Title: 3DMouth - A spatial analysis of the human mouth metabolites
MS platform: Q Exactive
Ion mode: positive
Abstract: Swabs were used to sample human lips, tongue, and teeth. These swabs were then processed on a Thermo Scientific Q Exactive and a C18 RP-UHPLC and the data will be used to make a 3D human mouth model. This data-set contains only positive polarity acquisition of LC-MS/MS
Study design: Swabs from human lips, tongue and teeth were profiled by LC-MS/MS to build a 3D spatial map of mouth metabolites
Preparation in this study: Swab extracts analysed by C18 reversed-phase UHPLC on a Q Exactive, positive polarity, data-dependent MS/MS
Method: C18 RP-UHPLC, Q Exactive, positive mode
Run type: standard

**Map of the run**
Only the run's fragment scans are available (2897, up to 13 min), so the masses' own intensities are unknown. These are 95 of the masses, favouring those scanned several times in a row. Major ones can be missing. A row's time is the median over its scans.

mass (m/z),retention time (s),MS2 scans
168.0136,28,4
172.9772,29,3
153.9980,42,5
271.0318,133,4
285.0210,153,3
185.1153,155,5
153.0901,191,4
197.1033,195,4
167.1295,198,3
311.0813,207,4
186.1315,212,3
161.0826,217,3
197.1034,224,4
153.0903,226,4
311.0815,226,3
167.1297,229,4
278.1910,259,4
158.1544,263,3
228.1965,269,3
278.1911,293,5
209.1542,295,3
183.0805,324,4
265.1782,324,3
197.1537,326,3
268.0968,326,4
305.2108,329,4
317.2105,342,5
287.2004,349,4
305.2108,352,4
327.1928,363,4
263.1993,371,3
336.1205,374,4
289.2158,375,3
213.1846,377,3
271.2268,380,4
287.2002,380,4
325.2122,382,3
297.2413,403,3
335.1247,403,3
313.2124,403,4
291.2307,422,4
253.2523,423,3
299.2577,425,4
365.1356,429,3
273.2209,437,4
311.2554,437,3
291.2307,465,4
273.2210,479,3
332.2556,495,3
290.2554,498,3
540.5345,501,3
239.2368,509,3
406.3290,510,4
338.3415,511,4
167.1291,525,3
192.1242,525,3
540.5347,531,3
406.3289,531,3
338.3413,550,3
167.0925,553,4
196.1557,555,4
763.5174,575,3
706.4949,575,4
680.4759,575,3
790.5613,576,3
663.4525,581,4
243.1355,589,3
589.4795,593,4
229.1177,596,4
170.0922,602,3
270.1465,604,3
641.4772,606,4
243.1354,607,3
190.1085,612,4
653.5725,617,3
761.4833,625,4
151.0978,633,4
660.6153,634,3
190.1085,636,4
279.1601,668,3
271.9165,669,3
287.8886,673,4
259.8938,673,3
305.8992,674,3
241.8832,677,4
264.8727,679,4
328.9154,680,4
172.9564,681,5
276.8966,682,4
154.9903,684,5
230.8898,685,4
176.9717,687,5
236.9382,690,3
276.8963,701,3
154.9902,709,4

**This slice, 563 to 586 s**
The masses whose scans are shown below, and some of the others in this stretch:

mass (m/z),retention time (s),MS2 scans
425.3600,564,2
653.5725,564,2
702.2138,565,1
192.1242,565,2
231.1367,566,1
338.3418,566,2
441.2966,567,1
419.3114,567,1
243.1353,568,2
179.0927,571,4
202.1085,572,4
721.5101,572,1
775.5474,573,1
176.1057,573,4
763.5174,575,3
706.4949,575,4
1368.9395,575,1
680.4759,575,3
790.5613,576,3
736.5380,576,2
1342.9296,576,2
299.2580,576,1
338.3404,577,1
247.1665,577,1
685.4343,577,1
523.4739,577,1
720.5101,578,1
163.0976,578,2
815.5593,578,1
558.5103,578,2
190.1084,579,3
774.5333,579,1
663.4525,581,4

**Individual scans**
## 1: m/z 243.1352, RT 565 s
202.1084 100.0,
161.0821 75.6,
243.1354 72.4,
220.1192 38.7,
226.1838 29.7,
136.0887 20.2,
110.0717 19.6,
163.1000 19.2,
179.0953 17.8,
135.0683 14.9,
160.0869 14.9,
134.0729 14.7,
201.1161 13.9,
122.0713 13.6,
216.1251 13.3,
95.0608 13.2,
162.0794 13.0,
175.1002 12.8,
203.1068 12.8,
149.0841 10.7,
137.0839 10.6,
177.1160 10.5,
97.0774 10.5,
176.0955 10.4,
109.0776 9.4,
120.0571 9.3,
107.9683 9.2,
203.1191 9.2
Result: Composition C12H15N6+; not identified further. This ion alone may not settle the call.

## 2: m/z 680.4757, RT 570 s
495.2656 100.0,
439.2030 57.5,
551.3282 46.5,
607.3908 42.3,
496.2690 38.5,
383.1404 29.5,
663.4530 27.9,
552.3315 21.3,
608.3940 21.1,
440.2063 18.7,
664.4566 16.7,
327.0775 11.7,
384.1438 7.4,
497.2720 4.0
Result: [M+NH4]+ of C42H63O4P, probably Tris(2,4-di-tert-butylphenyl)phosphate, CC(C)(C)c1ccc(OP(=O)(Oc2ccc(C(C)(C)C)cc2C(C)(C)C)Oc2ccc(C(C)(C)C)cc2C(C)(C)C)c(C(C)(C)C)c1.
Structure candidates for C42H63O4P [M+NH4]+, most likely first:
Tris(2,4-di-tert-butylphenyl)phosphate, CC(C)(C)c1ccc(OP(=O)(Oc2ccc(C(C)(C)C)cc2C(C)(C)C)Oc2ccc(C(C)(C)C)cc2C(C)(C)C)c(C(C)(C)C)c1: 0.86
other: 0.14
Fragment ions:
439.2030 = C26H32O4P+
495.2656 = C30H40O4P+
551.3282 = C34H48O4P+
607.3908 = C38H56O4P+ (C4H11N lost)

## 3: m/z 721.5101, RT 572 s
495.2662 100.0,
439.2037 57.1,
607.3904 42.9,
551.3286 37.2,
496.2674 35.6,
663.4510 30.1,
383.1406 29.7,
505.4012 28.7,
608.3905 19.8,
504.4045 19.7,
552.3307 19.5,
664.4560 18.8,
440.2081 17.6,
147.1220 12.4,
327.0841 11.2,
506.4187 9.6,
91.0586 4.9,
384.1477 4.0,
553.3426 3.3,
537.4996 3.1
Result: Tentative composition C44H70N2O4P+. This ion alone may not settle the call.

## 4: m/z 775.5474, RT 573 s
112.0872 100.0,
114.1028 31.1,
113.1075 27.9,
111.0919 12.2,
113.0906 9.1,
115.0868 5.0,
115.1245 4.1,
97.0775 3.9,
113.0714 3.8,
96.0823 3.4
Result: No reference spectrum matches. No confident formula. Fragments with one fitting formula: 115.0868 C5H11N2O+, 114.1028 C5H12N3+, 113.1075 C6H13N2+, 112.0872 C5H10N3+, 111.0919 C6H11N2+.

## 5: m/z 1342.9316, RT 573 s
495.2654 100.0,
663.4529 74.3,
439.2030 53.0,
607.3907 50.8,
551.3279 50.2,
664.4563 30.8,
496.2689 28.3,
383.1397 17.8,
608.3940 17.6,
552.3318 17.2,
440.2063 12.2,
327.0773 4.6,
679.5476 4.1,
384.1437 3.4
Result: Tentative composition C84H130NO8P2+. This ion alone may not settle the call. Much of the strong signal is not assigned to this ion.

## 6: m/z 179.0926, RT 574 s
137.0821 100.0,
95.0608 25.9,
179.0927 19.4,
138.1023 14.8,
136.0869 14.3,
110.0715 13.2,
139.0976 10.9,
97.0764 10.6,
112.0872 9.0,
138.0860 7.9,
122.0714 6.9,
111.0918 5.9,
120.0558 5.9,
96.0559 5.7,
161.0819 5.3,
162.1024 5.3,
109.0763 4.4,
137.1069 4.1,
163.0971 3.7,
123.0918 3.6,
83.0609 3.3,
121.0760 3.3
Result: C8H11N4O+; most likely C8H10N4O as [M+H]+. No structure assigned.
Fragment ions:
95.0608 = C5H7N2+ (C3H4N2O lost)
96.0559 = C4H6N3+ (C4H5NO lost)
97.0764 = C5H9N2+ (C3H2N2O lost)
109.0763 = C6H9N2+ (C2H2N2O lost)
110.0715 = C5H8N3+ (C3H3NO lost)
111.0918 = C6H11N2+ (C2N2O lost)
112.0872 = C5H10N3+ (C3HNO lost)
120.0558 = C6H6N3+ (C2H5NO lost)
122.0714 = C6H8N3+ (C2H3NO lost)
136.0869 = C7H10N3+ (HNCO lost)
137.0821 = C6H9N4+ (C2H2O lost)
161.0819 = C8H9N4+ (H2O lost)
179.0927 = C8H11N4O+ (precursor)

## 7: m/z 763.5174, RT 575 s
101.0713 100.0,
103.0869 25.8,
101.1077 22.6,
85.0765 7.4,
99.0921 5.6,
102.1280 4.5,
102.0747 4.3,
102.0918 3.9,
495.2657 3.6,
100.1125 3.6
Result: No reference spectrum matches. No confident formula. Fragments with one fitting formula: 103.0869 C4H11N2O+, 101.1077 C5H13N2+, 101.0713 C4H9N2O+, 99.0921 C5H11N2+, 85.0765 C4H9N2+.

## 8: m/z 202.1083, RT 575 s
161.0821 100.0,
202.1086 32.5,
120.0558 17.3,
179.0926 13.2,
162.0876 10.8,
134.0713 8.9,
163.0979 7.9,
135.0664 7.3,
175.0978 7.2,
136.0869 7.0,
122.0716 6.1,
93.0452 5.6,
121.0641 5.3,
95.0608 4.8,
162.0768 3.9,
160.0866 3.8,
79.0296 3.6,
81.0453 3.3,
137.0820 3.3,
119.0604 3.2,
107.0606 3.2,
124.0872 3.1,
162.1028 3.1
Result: Composition C10H12N5+; not identified further.
Fragment ions:
93.0452 = C5H5N2+
95.0608 = C5H7N2+
120.0558 = C6H6N3+ (C4H6N2 lost)
122.0716 = C6H8N3+ (C4H4N2 lost)
134.0713 = C7H8N3+ (C3H4N2 lost)
135.0664 = C6H7N4+ (C4H5N lost)
136.0869 = C7H10N3+ (C3H2N2 lost)
161.0821 = C8H9N4+ (C2H3N lost)
163.0979 = C8H11N4+ (C2HN lost)
175.0978 = C9H11N4+ (HCN lost)
202.1086 = C10H12N5+ (precursor)

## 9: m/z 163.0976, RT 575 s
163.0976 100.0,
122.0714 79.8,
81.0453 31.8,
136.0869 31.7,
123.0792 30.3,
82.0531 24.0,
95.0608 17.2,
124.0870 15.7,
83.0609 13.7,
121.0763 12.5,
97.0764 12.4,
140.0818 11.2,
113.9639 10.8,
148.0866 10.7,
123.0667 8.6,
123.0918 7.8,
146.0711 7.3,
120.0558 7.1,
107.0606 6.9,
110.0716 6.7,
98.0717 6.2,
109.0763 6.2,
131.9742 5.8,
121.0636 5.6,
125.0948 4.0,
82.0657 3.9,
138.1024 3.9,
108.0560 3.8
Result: Composition C8H11N4+; not identified further.
Fragment ions:
81.0453 = C4H5N2+ (C4H6N2 lost)
82.0657 = C5H8N+ (C3H3N3 lost)
83.0609 = C4H7N2+ (C4H4N2 lost)
95.0608 = C5H7N2+ (C3H4N2 lost)
97.0764 = C5H9N2+ (C3H2N2 lost)
98.0717 = C4H8N3+ (C4H3N lost)
107.0606 = C6H7N2+ (C2H4N2 lost)
108.0560 = C5H6N3+ (C3H5N lost)
109.0763 = C6H9N2+ (C2H2N2 lost)
110.0716 = C5H8N3+ (C3H3N lost)
120.0558 = C6H6N3+ (C2H5N lost)
121.0763 = C7H9N2+ (CH2N2 lost)
122.0714 = C6H8N3+ (C2H3N lost)
123.0667 = C5H7N4+ (C3H4 lost)
123.0792 = C6H9N3+•
123.0918 = C7H11N2+ (CN2 lost)
124.0870 = C6H10N3+ (C2HN lost)
136.0869 = C7H10N3+ (HCN lost)
146.0711 = C8H8N3+ (NH3 lost)
163.0976 = C8H11N4+ (precursor)

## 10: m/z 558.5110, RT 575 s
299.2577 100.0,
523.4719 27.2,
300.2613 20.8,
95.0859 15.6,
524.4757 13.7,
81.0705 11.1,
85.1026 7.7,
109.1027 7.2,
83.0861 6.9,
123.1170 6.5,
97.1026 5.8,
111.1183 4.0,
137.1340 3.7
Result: Lipid: DG 15:0_15:0 (C33H64O5, [M+NH4]+).
Fragment ions:
81.0705 = C6H9+
83.0861 = C6H11+
95.0859 = C7H11+
123.1170 = C9H15+
523.4719 = C33H63O4+ (H2O + NH3 lost)

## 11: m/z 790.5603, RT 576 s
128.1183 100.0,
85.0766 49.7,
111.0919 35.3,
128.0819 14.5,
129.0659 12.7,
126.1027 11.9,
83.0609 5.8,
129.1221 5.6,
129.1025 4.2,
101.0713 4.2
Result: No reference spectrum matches. No confident formula. Fragments with one fitting formula: 129.0659 C5H9N2O2+, 128.1183 C6H14N3+, 128.0819 C5H10N3O+, 126.1027 C6H12N3+, 111.0919 C6H11N2+, 85.0766 C4H9N2+, 83.0609 C4H7N2+.

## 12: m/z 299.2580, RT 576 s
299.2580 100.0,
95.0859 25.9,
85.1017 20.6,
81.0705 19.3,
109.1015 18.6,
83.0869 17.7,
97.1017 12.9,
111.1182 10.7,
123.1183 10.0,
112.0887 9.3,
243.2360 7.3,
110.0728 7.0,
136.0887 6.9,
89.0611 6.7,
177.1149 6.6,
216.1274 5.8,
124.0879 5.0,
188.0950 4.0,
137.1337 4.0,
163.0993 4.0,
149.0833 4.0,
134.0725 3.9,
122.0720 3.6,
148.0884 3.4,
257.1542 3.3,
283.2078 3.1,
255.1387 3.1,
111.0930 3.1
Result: A weak lead: MG 15:0, C18H36O4, [M+H-H2O]+.
Fragment ions:
81.0705 = C6H9+
85.1017 = C6H13+
95.0859 = C7H11+
97.1017 = C7H13+
109.1015 = C8H13+
111.1182 = C8H15+
136.0887 = C9H12O+•
137.1337 = C10H17+
299.2580 = C18H35O3+ (precursor)

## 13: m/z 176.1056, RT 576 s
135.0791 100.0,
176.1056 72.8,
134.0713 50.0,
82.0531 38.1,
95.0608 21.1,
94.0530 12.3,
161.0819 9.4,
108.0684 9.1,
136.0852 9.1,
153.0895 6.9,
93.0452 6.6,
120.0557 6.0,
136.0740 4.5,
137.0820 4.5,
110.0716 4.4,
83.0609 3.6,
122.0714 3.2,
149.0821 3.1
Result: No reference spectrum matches. No confident formula. Fragments with one fitting formula: 134.0713 C7H8N3+, 120.0557 C6H6N3+.

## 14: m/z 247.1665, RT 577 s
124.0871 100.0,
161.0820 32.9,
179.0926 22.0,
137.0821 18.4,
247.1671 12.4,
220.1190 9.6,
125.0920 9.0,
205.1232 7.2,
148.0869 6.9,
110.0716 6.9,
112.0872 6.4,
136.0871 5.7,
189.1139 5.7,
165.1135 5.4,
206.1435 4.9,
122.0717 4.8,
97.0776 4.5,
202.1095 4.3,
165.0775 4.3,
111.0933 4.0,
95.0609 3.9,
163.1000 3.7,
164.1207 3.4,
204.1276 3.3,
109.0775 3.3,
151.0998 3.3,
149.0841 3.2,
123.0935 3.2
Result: Composition C12H19N6+; not identified further. A better scan would help confirm this.
Fragment ions:
110.0716 = C5H8N3+
112.0872 = C5H10N3+
122.0717 = C6H8N3+
124.0871 = C6H10N3+
136.0871 = C7H10N3+
137.0821 = C6H9N4+
148.0869 = C8H10N3+ (C4H9N3 lost)
161.0820 = C8H9N4+ (C4H10N2 lost)
165.1135 = C8H13N4+ (C4H6N2 lost)
189.1139 = C10H13N4+ (C2H6N2 lost)
202.1095 = C10H12N5+ (C2H7N lost)
247.1671 = C12H19N6+ (precursor)

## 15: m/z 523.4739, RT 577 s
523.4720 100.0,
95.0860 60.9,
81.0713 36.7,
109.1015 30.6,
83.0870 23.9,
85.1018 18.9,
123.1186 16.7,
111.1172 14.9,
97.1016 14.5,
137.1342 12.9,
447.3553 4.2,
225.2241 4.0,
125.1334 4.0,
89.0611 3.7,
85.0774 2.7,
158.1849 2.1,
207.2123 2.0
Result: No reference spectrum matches. No confident formula. Fragments with one fitting formula: 125.1334 C9H17+, 111.1172 C8H15+, 109.1015 C8H13+, 97.1016 C7H13+, 95.0860 C7H11+, 85.1018 C6H13+.

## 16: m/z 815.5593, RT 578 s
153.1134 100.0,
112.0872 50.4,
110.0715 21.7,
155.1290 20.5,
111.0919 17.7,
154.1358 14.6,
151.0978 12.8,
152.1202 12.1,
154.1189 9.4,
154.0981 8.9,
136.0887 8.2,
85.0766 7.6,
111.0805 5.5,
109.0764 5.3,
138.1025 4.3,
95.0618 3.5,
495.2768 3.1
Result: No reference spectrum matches. No confident formula. Fragments with one fitting formula: 155.1290 C7H15N4+, 154.0981 C7H12N3O+, 153.1134 C7H13N4+, 112.0872 C5H10N3+, 111.0919 C6H11N2+, 110.0715 C5H8N3+, 109.0764 C6H9N2+, 85.0766 C4H9N2+. Possible markers: 110.0715 (histidine immonium).

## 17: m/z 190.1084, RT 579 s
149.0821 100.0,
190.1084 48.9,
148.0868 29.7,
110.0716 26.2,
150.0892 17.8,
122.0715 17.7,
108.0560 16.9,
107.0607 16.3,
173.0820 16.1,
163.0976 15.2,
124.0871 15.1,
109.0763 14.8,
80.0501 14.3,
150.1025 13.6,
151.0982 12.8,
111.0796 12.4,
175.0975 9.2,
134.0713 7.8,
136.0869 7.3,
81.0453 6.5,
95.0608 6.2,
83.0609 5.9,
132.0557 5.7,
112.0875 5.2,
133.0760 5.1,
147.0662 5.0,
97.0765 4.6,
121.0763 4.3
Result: Composition C9H12N5+; not identified further.
Fragment ions:
80.0501 = C5H6N+
81.0453 = C4H5N2+
83.0609 = C4H7N2+
95.0608 = C5H7N2+ (C4H5N3 lost)
97.0765 = C5H9N2+ (C4H3N3 lost)
107.0607 = C6H7N2+ (C3H5N3 lost)
108.0560 = C5H6N3+ (C4H6N2 lost)
109.0763 = C6H9N2+ (C3H3N3 lost)
110.0716 = C5H8N3+ (C4H4N2 lost)
112.0875 = C5H10N3+ (C4H2N2 lost)
121.0763 = C7H9N2+ (C2H3N3 lost)
122.0715 = C6H8N3+ (C3H4N2 lost)
124.0871 = C6H10N3+ (C3H2N2 lost)
132.0557 = C7H6N3+ (C2H6N2 lost)
133.0760 = C8H9N2+ (CH3N3 lost)
134.0713 = C7H8N3+ (C2H4N2 lost)
136.0869 = C7H10N3+ (C2H2N2 lost)
147.0662 = C7H7N4+ (C2H5N lost)
148.0868 = C8H10N3+ (CH2N2 lost)
149.0821 = C7H9N4+ (C2H3N lost)
150.1025 = C8H12N3+ (CN2 lost)
151.0982 = C7H11N4+ (C2HN lost)
163.0976 = C8H11N4+ (HCN lost)
173.0820 = C9H9N4+ (NH3 lost)
190.1084 = C9H12N5+ (precursor)

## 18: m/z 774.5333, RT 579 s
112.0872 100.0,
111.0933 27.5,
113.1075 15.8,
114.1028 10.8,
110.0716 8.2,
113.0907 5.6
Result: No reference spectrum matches. No confident formula. Fragments with one fitting formula: 114.1028 C5H12N3+, 113.1075 C6H13N2+, 112.0872 C5H10N3+, 110.0716 C5H8N3+.

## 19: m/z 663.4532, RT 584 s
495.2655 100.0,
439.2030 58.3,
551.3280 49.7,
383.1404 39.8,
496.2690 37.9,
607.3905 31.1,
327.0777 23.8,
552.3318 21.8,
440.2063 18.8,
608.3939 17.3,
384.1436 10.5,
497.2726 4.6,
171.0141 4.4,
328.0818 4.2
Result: Composition C42H64O4P+; not identified further.

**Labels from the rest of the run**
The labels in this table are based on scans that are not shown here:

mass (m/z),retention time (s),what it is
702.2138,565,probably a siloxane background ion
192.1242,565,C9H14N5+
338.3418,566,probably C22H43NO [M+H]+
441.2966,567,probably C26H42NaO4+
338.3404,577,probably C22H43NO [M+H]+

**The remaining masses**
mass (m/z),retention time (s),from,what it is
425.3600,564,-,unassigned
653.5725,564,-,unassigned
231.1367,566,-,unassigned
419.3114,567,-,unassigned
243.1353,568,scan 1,probably C12H15N6+
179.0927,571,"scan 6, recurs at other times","probably C8H10N4O [M+H]+ (perhaps background, or a peak's tail)"
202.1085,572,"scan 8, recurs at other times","C10H12N5+ (perhaps background, or a peak's tail)"
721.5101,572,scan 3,tentatively C44H70N2O4P+
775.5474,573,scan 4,unassigned
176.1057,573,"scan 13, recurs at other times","unassigned (perhaps background, or a peak's tail)"
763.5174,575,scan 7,unassigned
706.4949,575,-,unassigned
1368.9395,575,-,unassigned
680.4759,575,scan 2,"likely Tris(2,4-di-tert-butylphenyl)phosphate, C42H63O4P [M+NH4]+, usually a lab contaminant"
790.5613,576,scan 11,unassigned
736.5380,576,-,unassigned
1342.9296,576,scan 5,tentatively C84H130NO8P2+ (the spectrum may be mixed)
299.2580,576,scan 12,"tentatively MG 15:0, C18H36O4 [M+H-H2O]+"
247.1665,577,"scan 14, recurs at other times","probably C12H19N6+ (perhaps background, or a peak's tail)"
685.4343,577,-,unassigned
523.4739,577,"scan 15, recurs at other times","unassigned (perhaps background, or a peak's tail)"
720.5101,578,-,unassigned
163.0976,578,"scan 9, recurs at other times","C8H11N4+ (perhaps background, or a peak's tail)"
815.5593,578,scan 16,unassigned
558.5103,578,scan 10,"DG 15:0_15:0, C33H64O5 [M+NH4]+"
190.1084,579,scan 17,C9H12N5+
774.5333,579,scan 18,unassigned
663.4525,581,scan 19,probably C42H64O4P+